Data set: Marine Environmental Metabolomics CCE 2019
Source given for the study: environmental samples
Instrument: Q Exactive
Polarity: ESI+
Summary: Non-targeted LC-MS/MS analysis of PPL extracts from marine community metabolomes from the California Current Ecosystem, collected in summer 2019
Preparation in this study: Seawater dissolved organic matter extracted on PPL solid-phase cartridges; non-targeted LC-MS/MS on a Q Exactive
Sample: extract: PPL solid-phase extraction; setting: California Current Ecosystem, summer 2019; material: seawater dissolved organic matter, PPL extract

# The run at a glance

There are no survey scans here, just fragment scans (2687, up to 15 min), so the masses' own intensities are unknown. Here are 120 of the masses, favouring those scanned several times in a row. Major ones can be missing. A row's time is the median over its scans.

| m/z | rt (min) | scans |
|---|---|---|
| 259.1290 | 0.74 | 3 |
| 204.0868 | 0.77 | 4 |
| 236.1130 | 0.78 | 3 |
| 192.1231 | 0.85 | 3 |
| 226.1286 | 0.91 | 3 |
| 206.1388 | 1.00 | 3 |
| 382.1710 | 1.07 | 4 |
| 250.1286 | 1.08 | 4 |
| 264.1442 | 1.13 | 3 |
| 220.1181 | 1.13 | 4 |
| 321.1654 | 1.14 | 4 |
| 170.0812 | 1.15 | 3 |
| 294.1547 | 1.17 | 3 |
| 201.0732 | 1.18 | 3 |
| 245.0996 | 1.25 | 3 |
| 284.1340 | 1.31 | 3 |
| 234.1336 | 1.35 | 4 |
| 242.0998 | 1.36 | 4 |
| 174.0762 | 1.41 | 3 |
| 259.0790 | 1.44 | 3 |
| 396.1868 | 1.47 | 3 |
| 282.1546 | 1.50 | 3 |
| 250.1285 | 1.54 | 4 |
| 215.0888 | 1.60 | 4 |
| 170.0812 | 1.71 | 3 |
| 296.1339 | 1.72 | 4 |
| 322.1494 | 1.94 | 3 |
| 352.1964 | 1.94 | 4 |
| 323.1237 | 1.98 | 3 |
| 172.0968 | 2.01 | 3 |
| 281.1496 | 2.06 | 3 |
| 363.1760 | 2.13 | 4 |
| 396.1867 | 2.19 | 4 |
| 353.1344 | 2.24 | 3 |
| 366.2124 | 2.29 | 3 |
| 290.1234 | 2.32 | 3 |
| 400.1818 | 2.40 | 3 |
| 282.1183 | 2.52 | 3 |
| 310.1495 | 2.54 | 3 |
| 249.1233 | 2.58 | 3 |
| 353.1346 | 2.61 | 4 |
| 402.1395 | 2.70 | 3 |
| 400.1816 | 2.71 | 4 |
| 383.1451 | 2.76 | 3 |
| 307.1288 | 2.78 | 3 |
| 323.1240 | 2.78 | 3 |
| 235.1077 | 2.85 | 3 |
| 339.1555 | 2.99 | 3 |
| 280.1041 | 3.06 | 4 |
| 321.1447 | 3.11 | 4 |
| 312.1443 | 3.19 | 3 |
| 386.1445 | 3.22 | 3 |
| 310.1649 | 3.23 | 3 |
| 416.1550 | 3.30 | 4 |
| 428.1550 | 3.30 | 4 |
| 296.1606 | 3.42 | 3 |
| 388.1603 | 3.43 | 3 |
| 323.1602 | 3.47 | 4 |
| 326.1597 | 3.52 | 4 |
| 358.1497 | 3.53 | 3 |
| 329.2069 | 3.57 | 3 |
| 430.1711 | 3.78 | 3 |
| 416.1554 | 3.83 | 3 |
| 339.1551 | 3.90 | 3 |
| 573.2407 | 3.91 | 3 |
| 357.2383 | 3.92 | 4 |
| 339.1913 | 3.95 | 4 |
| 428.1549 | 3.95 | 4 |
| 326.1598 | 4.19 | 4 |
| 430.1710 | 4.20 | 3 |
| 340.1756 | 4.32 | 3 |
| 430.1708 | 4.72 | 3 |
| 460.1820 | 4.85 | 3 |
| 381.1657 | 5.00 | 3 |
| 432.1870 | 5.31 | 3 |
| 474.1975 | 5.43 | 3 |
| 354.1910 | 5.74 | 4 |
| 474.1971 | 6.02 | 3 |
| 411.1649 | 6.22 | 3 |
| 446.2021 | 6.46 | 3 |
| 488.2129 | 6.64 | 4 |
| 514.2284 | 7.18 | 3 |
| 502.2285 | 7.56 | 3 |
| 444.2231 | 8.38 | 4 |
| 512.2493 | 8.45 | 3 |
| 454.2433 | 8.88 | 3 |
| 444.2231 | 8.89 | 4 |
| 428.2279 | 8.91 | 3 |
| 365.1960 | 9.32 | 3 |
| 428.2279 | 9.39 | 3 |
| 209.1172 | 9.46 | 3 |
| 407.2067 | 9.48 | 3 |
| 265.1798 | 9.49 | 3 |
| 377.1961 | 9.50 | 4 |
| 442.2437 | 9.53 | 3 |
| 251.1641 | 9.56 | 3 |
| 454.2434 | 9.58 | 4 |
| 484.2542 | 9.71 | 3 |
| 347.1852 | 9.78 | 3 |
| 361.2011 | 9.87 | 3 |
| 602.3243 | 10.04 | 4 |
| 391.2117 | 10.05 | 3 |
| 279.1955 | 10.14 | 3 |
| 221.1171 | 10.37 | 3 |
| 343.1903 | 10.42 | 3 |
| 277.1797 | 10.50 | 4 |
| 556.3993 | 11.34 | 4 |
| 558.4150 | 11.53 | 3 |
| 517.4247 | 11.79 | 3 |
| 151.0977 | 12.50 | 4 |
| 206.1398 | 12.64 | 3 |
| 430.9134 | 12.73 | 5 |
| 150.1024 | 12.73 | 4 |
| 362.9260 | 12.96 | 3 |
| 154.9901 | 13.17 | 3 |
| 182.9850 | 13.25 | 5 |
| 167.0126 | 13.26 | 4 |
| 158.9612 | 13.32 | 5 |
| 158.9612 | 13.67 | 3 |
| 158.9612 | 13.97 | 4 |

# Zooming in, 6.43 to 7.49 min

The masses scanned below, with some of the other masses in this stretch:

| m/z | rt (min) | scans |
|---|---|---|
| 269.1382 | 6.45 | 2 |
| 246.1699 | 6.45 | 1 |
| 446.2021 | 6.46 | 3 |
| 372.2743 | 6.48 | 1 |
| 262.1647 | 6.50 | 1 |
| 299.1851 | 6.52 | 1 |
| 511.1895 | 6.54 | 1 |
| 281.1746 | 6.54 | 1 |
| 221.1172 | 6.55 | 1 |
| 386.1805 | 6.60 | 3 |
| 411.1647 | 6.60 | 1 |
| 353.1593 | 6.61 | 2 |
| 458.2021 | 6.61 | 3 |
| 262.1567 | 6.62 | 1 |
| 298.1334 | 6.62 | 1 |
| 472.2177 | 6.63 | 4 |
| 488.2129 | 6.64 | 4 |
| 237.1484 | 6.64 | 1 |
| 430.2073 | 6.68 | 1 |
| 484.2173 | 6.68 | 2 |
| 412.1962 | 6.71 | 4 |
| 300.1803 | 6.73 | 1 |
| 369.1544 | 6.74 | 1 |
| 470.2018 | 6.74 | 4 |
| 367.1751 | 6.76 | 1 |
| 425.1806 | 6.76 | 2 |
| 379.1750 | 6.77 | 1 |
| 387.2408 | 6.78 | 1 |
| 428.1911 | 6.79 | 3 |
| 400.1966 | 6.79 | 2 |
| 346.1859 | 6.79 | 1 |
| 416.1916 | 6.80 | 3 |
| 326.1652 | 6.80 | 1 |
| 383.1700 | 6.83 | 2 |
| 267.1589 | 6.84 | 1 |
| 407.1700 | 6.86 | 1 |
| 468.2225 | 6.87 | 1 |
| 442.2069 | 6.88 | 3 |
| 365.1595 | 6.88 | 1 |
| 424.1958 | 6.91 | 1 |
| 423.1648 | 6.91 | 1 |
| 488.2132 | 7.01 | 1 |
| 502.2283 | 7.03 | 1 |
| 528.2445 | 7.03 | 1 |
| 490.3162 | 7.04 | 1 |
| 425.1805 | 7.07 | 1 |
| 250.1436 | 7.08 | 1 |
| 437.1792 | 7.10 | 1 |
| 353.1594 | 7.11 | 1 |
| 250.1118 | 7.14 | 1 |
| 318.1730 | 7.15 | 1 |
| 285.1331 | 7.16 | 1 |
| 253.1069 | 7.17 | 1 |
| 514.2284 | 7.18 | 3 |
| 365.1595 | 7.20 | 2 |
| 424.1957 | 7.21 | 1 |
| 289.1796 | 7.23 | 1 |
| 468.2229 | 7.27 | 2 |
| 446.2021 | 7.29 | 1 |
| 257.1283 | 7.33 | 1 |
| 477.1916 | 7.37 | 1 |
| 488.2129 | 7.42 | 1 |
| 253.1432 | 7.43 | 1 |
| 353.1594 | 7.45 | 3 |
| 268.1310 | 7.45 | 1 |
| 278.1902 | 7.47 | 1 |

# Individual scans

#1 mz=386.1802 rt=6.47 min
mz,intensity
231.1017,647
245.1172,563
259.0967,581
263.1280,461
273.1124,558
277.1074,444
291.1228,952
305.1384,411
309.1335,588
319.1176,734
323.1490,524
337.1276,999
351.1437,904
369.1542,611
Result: Ion C18H28NO8+, likely [M+NH4]+ of C18H24O8; structure open.

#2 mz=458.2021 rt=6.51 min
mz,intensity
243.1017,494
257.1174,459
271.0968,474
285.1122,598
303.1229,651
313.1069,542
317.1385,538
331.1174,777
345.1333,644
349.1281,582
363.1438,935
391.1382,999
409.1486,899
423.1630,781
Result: Peaks explained: 391.1382 C20H23O8+, 363.1438 C19H23O7+. Ion C21H32NO10+, likely [M+NH4]+ of C21H28O10; structure open.

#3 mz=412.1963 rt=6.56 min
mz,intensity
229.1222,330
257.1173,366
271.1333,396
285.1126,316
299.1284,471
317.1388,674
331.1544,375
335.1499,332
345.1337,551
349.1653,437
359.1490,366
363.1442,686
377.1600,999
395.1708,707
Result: Ion C20H30NO8+, likely [M+NH4]+ of C20H26O8; structure open.

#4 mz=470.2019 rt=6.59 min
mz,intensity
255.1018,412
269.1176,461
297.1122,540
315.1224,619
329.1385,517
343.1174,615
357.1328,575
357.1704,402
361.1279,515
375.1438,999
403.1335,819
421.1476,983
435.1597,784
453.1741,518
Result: Ion C22H32NO10+, likely [M+NH4]+ of C22H28O10; structure open.

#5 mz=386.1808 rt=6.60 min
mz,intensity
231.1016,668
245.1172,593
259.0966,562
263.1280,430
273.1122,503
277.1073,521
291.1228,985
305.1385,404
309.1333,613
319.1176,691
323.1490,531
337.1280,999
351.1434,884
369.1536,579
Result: The ion is C18H28NO8+.

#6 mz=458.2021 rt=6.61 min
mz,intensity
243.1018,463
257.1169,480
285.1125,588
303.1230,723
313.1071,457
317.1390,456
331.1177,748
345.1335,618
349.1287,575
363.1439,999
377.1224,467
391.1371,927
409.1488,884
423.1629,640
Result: Peaks explained: 409.1488 C20H25O9+, 363.1439 C19H23O7+, 345.1335 C19H21O6+, 331.1177 C18H19O6+. Ion C21H32NO10+, likely [M+NH4]+ of C21H28O10; structure open.

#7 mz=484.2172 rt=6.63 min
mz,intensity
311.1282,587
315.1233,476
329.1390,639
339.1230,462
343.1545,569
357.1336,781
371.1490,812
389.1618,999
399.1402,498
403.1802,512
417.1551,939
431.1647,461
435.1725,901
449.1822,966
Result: Ion C23H34NO10+, likely [M+NH4]+ of C23H30O10; structure open.

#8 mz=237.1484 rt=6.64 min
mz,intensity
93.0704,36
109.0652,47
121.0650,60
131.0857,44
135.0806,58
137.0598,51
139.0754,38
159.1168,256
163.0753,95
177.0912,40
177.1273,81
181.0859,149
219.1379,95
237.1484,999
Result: Fragment formulas: 219.1379 C14H19O2+, 181.0859 C10H13O3+, 159.1168 C12H15+. Ion C14H21O3+, likely [M+H]+ of C14H20O3; structure open.

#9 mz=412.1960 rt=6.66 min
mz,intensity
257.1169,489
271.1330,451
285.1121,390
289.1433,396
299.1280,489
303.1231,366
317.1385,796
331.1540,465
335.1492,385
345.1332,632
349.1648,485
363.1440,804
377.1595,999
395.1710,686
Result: Ion C20H30NO8+, likely [M+NH4]+ of C20H26O8; structure open.

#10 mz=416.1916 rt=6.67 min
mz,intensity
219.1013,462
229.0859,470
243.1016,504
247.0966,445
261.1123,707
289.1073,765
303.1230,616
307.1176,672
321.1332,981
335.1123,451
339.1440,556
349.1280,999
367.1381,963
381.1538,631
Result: Fragments: 381.1538 C19H25O8+, 349.1280 C18H21O7+, 321.1332 C17H21O6+, 307.1176 C16H19O6+, 303.1230 C17H19O5+, 289.1073 C16H17O5+. Ion C19H30NO9+, likely [M+NH4]+ of C19H26O9; structure open.

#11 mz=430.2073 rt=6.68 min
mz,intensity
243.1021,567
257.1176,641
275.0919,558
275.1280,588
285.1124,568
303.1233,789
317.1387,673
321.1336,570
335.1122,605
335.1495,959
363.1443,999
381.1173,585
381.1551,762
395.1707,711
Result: Ion C20H32NO9+, likely [M+NH4]+ of C20H28O9; structure open.

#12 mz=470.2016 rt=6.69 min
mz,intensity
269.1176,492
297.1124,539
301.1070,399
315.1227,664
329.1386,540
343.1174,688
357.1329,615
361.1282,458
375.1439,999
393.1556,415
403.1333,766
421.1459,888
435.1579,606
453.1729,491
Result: Fragments: 375.1439 C20H23O7+, 357.1329 C20H21O6+, 343.1174 C19H19O6+, 329.1386 C19H21O5+. The ion is C22H32NO10+.

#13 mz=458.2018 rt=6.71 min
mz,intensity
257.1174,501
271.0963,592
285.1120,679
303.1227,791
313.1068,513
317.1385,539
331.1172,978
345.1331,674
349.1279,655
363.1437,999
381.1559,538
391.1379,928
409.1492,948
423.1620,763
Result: Ion C21H32NO10+, likely [M+NH4]+ of C21H28O10; structure open.

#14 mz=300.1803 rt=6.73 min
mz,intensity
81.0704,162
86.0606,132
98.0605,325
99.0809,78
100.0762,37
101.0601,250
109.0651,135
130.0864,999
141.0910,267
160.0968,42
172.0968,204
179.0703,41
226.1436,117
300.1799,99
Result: Assigned ions: 130.0864 C6H12NO2+, 98.0605 C5H8NO+. The ion is C15H26NO5+.

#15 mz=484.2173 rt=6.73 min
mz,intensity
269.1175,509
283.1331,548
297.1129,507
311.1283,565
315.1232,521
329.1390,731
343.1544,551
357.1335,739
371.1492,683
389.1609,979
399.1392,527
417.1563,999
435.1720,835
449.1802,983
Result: Ion C23H34NO10+, likely [M+NH4]+ of C23H30O10; structure open.

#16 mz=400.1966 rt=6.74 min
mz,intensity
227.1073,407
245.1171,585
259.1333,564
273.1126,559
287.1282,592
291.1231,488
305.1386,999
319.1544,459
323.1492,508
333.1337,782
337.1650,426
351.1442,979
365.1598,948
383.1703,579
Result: Ion C19H30NO8+, likely [M+NH4]+ of C19H26O8; structure open.

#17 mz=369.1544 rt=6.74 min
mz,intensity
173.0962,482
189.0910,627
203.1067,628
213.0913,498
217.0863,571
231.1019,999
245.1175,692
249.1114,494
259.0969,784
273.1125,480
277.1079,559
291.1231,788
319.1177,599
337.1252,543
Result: The ion is C18H25O8+.

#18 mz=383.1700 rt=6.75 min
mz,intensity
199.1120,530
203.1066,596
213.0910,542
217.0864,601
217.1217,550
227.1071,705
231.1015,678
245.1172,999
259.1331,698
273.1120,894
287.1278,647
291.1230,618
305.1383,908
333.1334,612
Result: Ion C19H27O8+, likely [M+H]+ of C19H26O8; structure open.

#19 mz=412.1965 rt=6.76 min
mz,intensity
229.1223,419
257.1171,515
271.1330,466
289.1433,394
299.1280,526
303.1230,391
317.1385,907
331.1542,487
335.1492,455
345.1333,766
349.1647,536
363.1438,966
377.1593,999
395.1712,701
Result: The ion is C20H30NO8+.

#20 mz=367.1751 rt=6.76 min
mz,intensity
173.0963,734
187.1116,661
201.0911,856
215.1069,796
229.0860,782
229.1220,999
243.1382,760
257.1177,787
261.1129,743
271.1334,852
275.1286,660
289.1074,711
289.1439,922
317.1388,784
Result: The ion is C19H27O7+.

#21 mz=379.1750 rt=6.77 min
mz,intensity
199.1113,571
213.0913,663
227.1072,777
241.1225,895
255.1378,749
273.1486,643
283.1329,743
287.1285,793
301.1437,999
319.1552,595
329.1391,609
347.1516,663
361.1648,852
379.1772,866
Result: Fragment formulas: 301.1437 C18H21O4+, 241.1225 C16H17O2+. The ion is C20H27O7+.

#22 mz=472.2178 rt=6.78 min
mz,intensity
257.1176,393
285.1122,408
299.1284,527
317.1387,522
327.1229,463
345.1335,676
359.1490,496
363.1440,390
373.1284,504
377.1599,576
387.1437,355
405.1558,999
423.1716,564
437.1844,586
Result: Ion C22H34NO10+, likely [M+NH4]+ of C22H30O10; structure open.

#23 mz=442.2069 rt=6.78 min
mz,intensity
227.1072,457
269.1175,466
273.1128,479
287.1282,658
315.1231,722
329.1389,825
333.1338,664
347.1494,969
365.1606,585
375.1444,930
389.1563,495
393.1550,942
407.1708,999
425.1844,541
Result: Fragments: 407.1708 C21H27O8+, 393.1550 C20H25O8+, 375.1444 C20H23O7+, 347.1494 C19H23O6+, 329.1389 C19H21O5+, 315.1231 C18H19O5+. Ion C21H32NO9+, likely [M+NH4]+ of C21H28O9; structure open.

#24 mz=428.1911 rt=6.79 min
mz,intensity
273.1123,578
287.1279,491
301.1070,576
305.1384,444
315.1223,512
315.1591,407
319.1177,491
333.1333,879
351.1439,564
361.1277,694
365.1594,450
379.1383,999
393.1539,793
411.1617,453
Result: Ion C20H30NO9+, likely [M+NH4]+ of C20H26O9; structure open.

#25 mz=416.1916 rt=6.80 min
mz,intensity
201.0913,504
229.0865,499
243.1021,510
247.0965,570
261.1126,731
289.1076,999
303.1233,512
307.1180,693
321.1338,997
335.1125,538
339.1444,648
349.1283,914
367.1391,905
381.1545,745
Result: Ion C19H30NO9+, likely [M+NH4]+ of C19H26O9; structure open.

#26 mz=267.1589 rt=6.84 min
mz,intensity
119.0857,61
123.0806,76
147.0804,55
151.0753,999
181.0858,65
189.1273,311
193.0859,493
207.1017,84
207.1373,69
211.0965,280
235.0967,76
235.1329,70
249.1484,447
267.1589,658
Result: The ion is C15H23O4+.

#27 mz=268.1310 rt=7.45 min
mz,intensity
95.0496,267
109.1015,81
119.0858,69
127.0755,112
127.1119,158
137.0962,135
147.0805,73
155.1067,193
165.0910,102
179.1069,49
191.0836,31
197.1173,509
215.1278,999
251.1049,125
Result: Ion C12H23KNO3+, likely [M+K]+ of C12H23NO3; structure open. Another ion of the same compound would help confirm this.

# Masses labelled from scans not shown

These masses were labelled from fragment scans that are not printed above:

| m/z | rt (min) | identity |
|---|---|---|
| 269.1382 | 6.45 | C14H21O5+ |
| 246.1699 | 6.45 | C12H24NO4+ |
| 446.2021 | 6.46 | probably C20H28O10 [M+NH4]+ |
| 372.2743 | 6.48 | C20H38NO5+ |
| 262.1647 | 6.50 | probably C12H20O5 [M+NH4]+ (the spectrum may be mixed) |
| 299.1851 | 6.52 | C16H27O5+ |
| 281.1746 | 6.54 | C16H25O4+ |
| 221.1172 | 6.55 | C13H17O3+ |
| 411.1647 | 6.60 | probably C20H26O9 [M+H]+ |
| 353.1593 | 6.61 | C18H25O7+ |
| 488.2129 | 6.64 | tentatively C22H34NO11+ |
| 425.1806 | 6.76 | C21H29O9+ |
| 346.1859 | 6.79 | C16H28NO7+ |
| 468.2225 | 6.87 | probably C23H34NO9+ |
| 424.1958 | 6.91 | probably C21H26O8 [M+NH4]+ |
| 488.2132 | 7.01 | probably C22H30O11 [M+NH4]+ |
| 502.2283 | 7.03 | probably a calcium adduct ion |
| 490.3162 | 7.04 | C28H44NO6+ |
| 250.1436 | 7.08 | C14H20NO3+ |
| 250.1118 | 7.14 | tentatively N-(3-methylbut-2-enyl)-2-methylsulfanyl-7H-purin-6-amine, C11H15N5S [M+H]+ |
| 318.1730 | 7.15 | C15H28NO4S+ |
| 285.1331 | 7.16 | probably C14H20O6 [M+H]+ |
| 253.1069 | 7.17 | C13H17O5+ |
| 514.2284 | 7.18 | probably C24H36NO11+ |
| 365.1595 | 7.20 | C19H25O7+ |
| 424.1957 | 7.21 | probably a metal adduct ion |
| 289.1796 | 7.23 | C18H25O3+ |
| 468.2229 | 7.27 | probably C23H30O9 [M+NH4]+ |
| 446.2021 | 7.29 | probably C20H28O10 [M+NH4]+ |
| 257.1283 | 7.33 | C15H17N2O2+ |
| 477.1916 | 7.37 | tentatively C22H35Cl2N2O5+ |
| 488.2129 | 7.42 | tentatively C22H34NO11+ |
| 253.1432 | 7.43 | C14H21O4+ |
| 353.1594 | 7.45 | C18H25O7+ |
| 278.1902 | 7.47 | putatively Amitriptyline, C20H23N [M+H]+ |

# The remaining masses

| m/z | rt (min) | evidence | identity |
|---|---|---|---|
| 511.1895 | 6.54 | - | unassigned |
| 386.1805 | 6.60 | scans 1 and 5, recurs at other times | probably C18H24O8 [M+NH4]+ (perhaps background, or a peak's tail) |
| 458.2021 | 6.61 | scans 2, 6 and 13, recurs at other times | probably C21H28O10 [M+NH4]+ (perhaps background, or a peak's tail) |
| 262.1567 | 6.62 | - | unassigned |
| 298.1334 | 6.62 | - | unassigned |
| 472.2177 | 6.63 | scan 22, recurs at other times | probably C22H30O10 [M+NH4]+ (perhaps background, or a peak's tail) |
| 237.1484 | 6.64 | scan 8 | probably C14H20O3 [M+H]+ |
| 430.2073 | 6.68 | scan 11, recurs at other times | probably C20H28O9 [M+NH4]+ (perhaps background, or a peak's tail) |
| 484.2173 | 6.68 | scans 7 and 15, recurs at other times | probably C23H30O10 [M+NH4]+ (perhaps background, or a peak's tail) |
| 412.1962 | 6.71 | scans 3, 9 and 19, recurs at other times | probably C20H26O8 [M+NH4]+ (perhaps background, or a peak's tail) |
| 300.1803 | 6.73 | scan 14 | C15H26NO5+ |
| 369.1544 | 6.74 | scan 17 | C18H25O8+ |
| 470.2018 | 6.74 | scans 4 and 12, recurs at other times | probably C22H28O10 [M+NH4]+ (perhaps background, or a peak's tail) |
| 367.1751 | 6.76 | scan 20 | C19H27O7+ |
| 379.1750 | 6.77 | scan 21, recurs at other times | C20H27O7+ (perhaps background, or a peak's tail) |
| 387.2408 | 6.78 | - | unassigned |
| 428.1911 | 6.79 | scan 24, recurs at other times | probably C20H26O9 [M+NH4]+ (perhaps background, or a peak's tail) |
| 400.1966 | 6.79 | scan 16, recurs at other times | probably C19H26O8 [M+NH4]+ (perhaps background, or a peak's tail) |
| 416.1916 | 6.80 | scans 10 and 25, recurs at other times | probably C19H26O9 [M+NH4]+ (perhaps background, or a peak's tail) |
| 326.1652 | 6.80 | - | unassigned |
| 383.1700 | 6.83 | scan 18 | probably C19H26O8 [M+H]+ |
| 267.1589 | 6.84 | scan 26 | C15H23O4+ |
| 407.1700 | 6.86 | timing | probably [M+H]+ of the molecule that gives 424.1958 (C21H26O8) |
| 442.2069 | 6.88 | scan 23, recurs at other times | probably C21H28O9 [M+NH4]+ (perhaps background, or a peak's tail) |
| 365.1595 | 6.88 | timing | probably [M+H-H2O]+ of the molecule that gives 383.1700 (C19H26O8) |
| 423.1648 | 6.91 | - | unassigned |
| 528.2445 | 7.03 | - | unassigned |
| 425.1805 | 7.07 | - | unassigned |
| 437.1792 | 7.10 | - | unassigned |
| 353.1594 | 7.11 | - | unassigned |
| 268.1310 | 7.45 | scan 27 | probably C12H23NO3 [M+K]+ |

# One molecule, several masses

- At 6.83 min, 2 masses probably come from one molecule, C19H26O8: 383.1700 [M+H]+ and 365.1595 [M+H-H2O]+.
- At 6.91 min, 2 masses probably come from one molecule, C21H26O8: 424.1958 [M+NH4]+ and 407.1700 [M+H]+.